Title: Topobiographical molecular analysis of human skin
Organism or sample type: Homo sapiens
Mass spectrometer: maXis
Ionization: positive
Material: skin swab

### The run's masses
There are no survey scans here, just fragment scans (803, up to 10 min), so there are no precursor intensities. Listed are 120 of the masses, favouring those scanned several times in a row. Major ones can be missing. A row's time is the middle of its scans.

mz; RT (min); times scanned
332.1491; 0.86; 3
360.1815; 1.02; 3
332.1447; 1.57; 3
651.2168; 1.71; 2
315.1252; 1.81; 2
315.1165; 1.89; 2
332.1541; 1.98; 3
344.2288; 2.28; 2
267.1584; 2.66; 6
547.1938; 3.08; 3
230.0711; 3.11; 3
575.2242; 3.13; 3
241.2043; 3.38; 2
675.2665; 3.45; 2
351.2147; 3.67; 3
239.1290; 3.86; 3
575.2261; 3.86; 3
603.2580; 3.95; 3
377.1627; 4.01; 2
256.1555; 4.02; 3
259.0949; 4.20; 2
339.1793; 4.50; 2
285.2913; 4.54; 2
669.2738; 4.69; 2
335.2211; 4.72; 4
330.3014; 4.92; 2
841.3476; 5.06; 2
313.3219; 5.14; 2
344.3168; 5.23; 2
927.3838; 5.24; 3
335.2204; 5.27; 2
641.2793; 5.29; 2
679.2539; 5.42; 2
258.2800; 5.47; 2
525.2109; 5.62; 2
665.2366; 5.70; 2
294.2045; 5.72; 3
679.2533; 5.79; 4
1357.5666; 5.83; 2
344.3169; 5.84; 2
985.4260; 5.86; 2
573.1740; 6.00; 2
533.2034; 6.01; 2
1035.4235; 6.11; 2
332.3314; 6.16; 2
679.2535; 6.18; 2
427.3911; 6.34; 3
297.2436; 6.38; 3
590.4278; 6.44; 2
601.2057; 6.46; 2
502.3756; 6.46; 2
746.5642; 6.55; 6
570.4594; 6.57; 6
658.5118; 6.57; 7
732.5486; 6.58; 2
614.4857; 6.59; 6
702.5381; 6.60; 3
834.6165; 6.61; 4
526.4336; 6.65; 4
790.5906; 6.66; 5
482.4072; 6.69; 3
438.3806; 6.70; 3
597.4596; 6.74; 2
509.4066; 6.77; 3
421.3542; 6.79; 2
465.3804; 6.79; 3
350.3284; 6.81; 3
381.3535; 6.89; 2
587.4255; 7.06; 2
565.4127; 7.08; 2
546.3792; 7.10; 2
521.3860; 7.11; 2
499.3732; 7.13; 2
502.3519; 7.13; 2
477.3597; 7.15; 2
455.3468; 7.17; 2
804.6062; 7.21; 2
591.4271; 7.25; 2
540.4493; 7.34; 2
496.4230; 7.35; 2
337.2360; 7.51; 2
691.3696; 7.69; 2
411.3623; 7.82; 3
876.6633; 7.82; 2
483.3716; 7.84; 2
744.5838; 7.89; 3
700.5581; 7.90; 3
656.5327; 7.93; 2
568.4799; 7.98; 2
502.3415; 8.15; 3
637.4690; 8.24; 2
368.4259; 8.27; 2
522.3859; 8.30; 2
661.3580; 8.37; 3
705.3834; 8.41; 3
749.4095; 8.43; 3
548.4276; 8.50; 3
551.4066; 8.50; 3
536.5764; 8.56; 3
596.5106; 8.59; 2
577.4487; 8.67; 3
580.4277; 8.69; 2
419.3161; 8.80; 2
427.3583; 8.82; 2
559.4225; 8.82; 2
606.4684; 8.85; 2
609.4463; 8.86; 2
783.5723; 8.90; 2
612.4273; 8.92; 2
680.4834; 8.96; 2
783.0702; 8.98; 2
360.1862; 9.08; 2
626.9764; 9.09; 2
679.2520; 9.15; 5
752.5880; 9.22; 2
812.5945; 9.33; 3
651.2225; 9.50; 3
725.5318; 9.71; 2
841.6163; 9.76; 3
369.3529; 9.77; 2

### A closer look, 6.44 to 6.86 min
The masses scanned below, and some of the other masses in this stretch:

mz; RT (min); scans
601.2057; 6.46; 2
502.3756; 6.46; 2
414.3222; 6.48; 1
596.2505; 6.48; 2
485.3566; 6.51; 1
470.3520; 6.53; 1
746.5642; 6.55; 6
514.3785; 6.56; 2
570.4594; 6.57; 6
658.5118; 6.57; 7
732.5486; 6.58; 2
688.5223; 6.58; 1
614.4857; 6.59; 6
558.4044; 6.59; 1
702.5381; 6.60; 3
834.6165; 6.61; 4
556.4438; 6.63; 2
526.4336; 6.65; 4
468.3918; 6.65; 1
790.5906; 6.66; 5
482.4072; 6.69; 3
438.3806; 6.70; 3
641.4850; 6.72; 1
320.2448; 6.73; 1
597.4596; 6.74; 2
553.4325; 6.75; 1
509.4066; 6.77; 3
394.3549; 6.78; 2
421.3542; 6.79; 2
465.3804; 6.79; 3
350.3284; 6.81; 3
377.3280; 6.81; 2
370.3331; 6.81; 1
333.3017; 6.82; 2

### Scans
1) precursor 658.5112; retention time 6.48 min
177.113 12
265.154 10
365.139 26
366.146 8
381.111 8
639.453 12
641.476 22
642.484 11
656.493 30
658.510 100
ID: Ion formula C33H72NO11+; adduct and structure open. A better scan would help confirm this.

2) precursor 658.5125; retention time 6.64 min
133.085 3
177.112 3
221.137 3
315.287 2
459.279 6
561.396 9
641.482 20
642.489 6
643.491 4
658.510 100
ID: Likely formula C33H68O11 ([M+NH4]+, ion C33H72NO11+). Estimated probability 0.73. Likely class: Organooxygen compounds.
Structure candidates for C33H68O11 [M+NH4]+, most likely first: 0.39 C13-Alcohol-10-ethoxylate, CCCCCCCCCCCCCOCCOCCOCCOCCOCCOCCOCCOCCOCCOCCO; 0.05 CC(C)CCCCCCCCCCOCCOCCOCCOCCOCCOCCOCCOCCOCCOCCO; 0.56 none of these
Peak formulas, by exact mass: m/z 133.085 C6H13O3+; m/z 177.112 C8H17O4+; m/z 221.137 C10H21O5+; m/z 315.287 C19H39O3+; m/z 459.279 C20H43O11+ loss of C13H29N; m/z 641.482 C33H69O11+ loss of NH3; m/z 658.510 C33H72NO11+ precursor

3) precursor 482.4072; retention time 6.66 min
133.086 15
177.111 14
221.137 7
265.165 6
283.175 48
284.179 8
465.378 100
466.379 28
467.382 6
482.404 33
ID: Likely formula C25H52O7 ([M+NH4]+, ion C25H56NO7+). Estimated probability 0.87. Likely class: Organooxygen compounds.
Structure candidates for C25H52O7 [M+NH4]+, most likely first: 0.33 CCCCCCCCCCCCCOCCOCCOCCOCCOCCOCCO; 0.15 CC(C)CCCCCCCCCCOCCOCCOCCOCCOCCOCCO; 0.52 none of these
Peak formulas, by exact mass: m/z 265.165 C12H25O6+; m/z 283.175 C12H27O7+ loss of C13H29N; m/z 465.378 C25H53O7+ loss of NH3; m/z 482.404 C25H56NO7+ precursor

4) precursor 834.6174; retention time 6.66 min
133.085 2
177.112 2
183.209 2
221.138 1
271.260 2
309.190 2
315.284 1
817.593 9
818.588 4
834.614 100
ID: Tentative composition C41H88NO15+. Estimated probability 0.81. Likely class: Organooxygen compounds. A better scan would help confirm this.
Peak formulas, by exact mass: m/z 133.085 C6H13O3+; m/z 177.112 C8H17O4+; m/z 183.209 C13H27+; m/z 221.138 C10H21O5+; m/z 271.260 C17H35O2+; m/z 309.190 C14H29O7+; m/z 817.593 C41H85O15+ loss of NH3; m/z 818.588 C40H84NO15+ loss of CH4; m/z 834.614 C41H88NO15+ precursor

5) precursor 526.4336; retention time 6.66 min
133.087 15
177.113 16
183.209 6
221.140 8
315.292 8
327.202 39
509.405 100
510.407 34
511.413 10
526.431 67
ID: Likely formula C27H56O8 ([M+NH4]+, ion C27H60NO8+). Estimated probability 0.88. Likely class: Organooxygen compounds.
Structure candidates for C27H56O8 [M+NH4]+, most likely first: 0.23 CCCCCCCCCCCCCOCCOCCOCCOCCOCCOCCOCCO; 0.16 CC(C)CCCCCCCCCCOCCOCCOCCOCCOCCOCCOCCO; 0.61 none of these
Peak formulas, by exact mass: m/z 183.209 C13H27+; m/z 327.202 C14H31O8+ loss of C13H29N; m/z 509.405 C27H57O8+ loss of NH3; m/z 526.431 C27H60NO8+ precursor

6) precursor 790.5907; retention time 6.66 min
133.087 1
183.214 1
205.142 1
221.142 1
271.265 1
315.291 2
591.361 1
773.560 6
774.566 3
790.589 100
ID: Tentative composition C39H84NO14+. A better scan would help confirm this. Estimated probability 0.77.
Peak formulas, by exact mass: m/z 205.142 C10H21O4+; m/z 271.265 C17H35O2+; m/z 591.361 C26H55O14+ loss of C13H29N; m/z 773.560 C39H81O14+ loss of NH3; m/z 790.589 C39H84NO14+ precursor

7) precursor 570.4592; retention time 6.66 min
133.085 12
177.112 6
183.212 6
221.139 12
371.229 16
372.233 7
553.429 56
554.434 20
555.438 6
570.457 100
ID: Tentative composition C29H64NO9+. Estimated probability 0.82. Likely class: Organooxygen compounds.
Peak formulas, by exact mass: m/z 133.085 C6H13O3+; m/z 177.112 C8H17O4+; m/z 371.229 C16H35O9+ loss of C13H29N; m/z 553.429 C29H61O9+ loss of NH3; m/z 570.457 C29H64NO9+ precursor

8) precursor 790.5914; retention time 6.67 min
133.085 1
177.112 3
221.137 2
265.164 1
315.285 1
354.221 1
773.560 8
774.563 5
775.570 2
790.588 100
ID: Likely formula C39H80O14 ([M+NH4]+, ion C39H84NO14+). A better scan would help confirm this. Estimated probability 0.73.
Structure candidates for C39H80O14 [M+NH4]+, most likely first: 0.31 CCCCCCCCCCCCCOCCOCCOCCOCCOCCOCCOCCOCCOCCOCCOCCOCCOCCO; 0.06 CC(C)CCCCCCCCCCOCCOCCOCCOCCOCCOCCOCCOCCOCCOCCOCCOCCOCCO; 0.03 CCCCCCCCCCCCCCCOC(O)COCCOCCOCCOCCOCCOCCOCCOCCOCCOCCOCCO; 0.60 none of these
Peak formulas, by exact mass: m/z 133.085 C6H13O3+; m/z 177.112 C8H17O4+; m/z 221.137 C10H21O5+; m/z 265.164 C12H25O6+; m/z 315.285 C19H39O3+; m/z 773.560 C39H81O14+ loss of NH3; m/z 790.588 C39H84NO14+ precursor

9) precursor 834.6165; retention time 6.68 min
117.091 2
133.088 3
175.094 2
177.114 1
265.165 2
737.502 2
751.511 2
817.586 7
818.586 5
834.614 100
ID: Tentative composition C41H88NO15+. Estimated probability 0.79. Likely class: Organooxygen compounds. A better scan would help confirm this.
Peak formulas, by exact mass: m/z 117.091 C6H13O2+; m/z 175.094 C8H15O4+; m/z 265.165 C12H25O6+; m/z 817.586 C41H85O15+ loss of NH3; m/z 818.586 C40H84NO15+ loss of CH4; m/z 834.614 C41H88NO15+ precursor

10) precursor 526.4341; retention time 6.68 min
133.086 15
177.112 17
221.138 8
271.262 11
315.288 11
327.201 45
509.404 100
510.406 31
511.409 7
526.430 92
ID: Likely formula C27H56O8 ([M+NH4]+, ion C27H60NO8+). Estimated probability 0.89. Likely class: Organooxygen compounds.
Structure candidates for C27H56O8 [M+NH4]+, most likely first: 0.23 CCCCCCCCCCCCCOCCOCCOCCOCCOCCOCCOCCO; 0.16 CC(C)CCCCCCCCCCOCCOCCOCCOCCOCCOCCOCCO; 0.61 none of these
Peak formulas, by exact mass: m/z 271.262 C17H35O2+; m/z 327.201 C14H31O8+ loss of C13H29N; m/z 509.404 C27H57O8+ loss of NH3; m/z 526.430 C27H60NO8+ precursor

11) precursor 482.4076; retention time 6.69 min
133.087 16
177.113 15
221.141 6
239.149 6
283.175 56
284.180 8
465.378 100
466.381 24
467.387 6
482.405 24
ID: Likely formula C25H52O7 ([M+NH4]+, ion C25H56NO7+). Estimated probability 0.87. Likely class: Organooxygen compounds.
Structure candidates for C25H52O7 [M+NH4]+, most likely first: 0.33 CCCCCCCCCCCCCOCCOCCOCCOCCOCCOCCO; 0.15 CC(C)CCCCCCCCCCOCCOCCOCCOCCOCCOCCO; 0.52 none of these
Peak formulas, by exact mass: m/z 239.149 C10H23O6+; m/z 283.175 C12H27O7+ loss of C13H29N; m/z 465.378 C25H53O7+ loss of NH3; m/z 482.405 C25H56NO7+ precursor

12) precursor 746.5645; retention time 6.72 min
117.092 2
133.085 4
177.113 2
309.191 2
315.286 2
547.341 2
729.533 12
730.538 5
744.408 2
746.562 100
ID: Likely formula C37H76O13 ([M+NH4]+, ion C37H80NO13+). Estimated probability 0.84. Likely class: Organooxygen compounds.
Peak formulas, by exact mass: m/z 117.092 C6H13O2+; m/z 133.085 C6H13O3+; m/z 177.113 C8H17O4+; m/z 315.286 C19H39O3+; m/z 729.533 C37H77O13+ loss of NH3; m/z 746.562 C37H80NO13+ precursor

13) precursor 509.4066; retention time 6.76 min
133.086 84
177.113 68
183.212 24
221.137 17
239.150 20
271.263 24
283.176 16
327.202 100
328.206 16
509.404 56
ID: Likely formula C27H56O8 ([M+H]+, ion C27H57O8+). A better scan would help confirm this. Estimated probability 0.81.
Structure candidates for C27H56O8 [M+H]+, most likely first: 0.22 CCCCCCCCCCCCCOCCOCCOCCOCCOCCOCCOCCO; 0.09 CC(C)CCCCCCCCCCOCCOCCOCCOCCOCCOCCOCCO; 0.69 none of these
Peak formulas, by exact mass: m/z 183.212 C13H27+; m/z 271.263 C17H35O2+; m/z 283.176 C12H27O7+; m/z 327.202 C14H31O8+ loss of C13H26; m/z 509.404 C27H57O8+ precursor

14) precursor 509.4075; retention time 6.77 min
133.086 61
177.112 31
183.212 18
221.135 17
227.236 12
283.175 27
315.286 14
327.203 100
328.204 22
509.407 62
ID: Likely formula C27H56O8 ([M+H]+, ion C27H57O8+). A better scan would help confirm this. Estimated probability 0.78.
Structure candidates for C27H56O8 [M+H]+, most likely first: 0.20 CCCCCCCCCCCCCOCCOCCOCCOCCOCCOCCOCCO; 0.08 CC(C)CCCCCCCCCCOCCOCCOCCOCCOCCOCCOCCO; 0.72 none of these
Peak formulas, by exact mass: m/z 221.135 C10H21O5+; m/z 227.236 C15H31O+; m/z 283.175 C12H27O7+; m/z 315.286 C19H39O3+ loss of C8H18O5; m/z 327.203 C14H31O8+ loss of C13H26; m/z 509.407 C27H57O8+ precursor

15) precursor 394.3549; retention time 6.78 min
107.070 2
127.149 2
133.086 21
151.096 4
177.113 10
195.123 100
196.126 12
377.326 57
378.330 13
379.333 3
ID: Likely formula C21H44O5 ([M+NH4]+, ion C21H48NO5+). Estimated probability 0.79.
Structure candidates for C21H44O5 [M+NH4]+, most likely first: 0.10 2-[2-[2-(2-tridecoxyethoxy)ethoxy]ethoxy]ethanol, CCCCCCCCCCCCCOCCOCCOCCOCCO; 0.90 none of these
Peak formulas, by exact mass: m/z 195.123 C8H19O5+ loss of C13H29N; m/z 377.326 C21H45O5+ loss of NH3

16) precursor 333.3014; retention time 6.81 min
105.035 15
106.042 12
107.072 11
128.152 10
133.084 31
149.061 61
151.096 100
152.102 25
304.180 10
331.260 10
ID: Likely formula C19H40O4 ([M+H]+, ion C19H41O4+).

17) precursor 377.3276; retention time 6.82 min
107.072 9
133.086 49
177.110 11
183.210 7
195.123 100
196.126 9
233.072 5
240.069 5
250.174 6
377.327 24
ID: Elutes with scan 15, and the two masses fit one molecule, C21H44O5, as [M+NH4]+ there and [M+H]+ here. [M+H]+ of C21H44O5; a weak lead is 2-[2-[2-(2-tridecoxyethoxy)ethoxy]ethoxy]ethanol, CCCCCCCCCCCCCOCCOCCOCCOCCO or something close to it. Estimated probability 0.52. Likely class: Organooxygen compounds.
Peak formulas, by exact mass: m/z 183.210 C13H27+ loss of C8H18O5; m/z 195.123 C8H19O5+ loss of C13H26; m/z 377.327 C21H45O5+ precursor

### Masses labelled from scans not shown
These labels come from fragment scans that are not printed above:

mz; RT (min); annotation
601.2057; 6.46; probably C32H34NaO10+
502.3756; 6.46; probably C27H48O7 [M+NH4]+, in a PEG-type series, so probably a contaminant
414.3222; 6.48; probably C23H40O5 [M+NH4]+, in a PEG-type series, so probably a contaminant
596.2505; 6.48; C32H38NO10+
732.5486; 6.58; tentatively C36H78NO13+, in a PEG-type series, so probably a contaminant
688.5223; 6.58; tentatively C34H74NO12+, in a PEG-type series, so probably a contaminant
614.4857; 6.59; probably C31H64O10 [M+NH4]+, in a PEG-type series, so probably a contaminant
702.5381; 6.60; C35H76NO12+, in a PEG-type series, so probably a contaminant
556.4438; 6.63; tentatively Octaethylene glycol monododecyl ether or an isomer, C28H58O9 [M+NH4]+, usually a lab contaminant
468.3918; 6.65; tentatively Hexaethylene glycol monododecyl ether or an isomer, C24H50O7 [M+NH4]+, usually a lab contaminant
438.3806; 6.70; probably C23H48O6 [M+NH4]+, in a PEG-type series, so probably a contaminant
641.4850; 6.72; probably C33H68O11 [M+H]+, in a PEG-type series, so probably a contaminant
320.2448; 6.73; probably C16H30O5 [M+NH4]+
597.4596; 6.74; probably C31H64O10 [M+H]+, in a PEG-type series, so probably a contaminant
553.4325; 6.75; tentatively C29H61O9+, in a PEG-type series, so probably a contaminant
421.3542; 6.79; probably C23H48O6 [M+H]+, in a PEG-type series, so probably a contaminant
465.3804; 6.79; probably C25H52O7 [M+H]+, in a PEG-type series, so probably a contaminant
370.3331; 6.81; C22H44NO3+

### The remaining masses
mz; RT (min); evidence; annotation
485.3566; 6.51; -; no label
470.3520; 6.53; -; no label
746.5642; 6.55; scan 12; probably C37H76O13 [M+NH4]+, in a PEG-type series, so probably a contaminant
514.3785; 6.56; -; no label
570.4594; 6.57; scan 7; tentatively C29H64NO9+, in a PEG-type series, so probably a contaminant
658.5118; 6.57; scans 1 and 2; probably C33H68O11 [M+NH4]+, in a PEG-type series, so probably a contaminant
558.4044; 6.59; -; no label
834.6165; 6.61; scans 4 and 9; tentatively C41H88NO15+, in a PEG-type series, so probably a contaminant
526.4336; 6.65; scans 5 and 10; probably C27H56O8 [M+NH4]+, in a PEG-type series, so probably a contaminant
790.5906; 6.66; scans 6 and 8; probably C39H80O14 [M+NH4]+, in a PEG-type series, so probably a contaminant
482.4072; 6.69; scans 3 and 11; probably C25H52O7 [M+NH4]+, in a PEG-type series, so probably a contaminant
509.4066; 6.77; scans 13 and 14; probably C27H56O8 [M+H]+, in a PEG-type series, so probably a contaminant
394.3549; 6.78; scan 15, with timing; probably [M+NH4]+ of the molecule that gives 377.3280 (C21H44O5), usually a lab contaminant
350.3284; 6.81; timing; probably [M+NH4]+ of the molecule that gives 333.3017 (C19H40O4), in a PEG-type series, so probably a contaminant
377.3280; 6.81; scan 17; tentatively 2-[2-[2-(2-tridecoxyethoxy)ethoxy]ethoxy]ethanol or an isomer, C21H44O5 [M+H]+, usually a lab contaminant
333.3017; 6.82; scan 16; probably C19H40O4 [M+H]+, in a PEG-type series, so probably a contaminant

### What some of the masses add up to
- At 6.81 min, 2 masses probably come from one molecule, tentatively 2-[2-[2-(2-tridecoxyethoxy)ethoxy]ethoxy]ethanol or an isomer (C21H44O5), usually a lab contaminant: 377.3280 [M+H]+ and 394.3549 [M+NH4]+.
- At 6.82 min, 2 masses probably come from one molecule, C19H40O4, in a PEG-type series, so probably a contaminant: 333.3017 [M+H]+ and 350.3284 [M+NH4]+.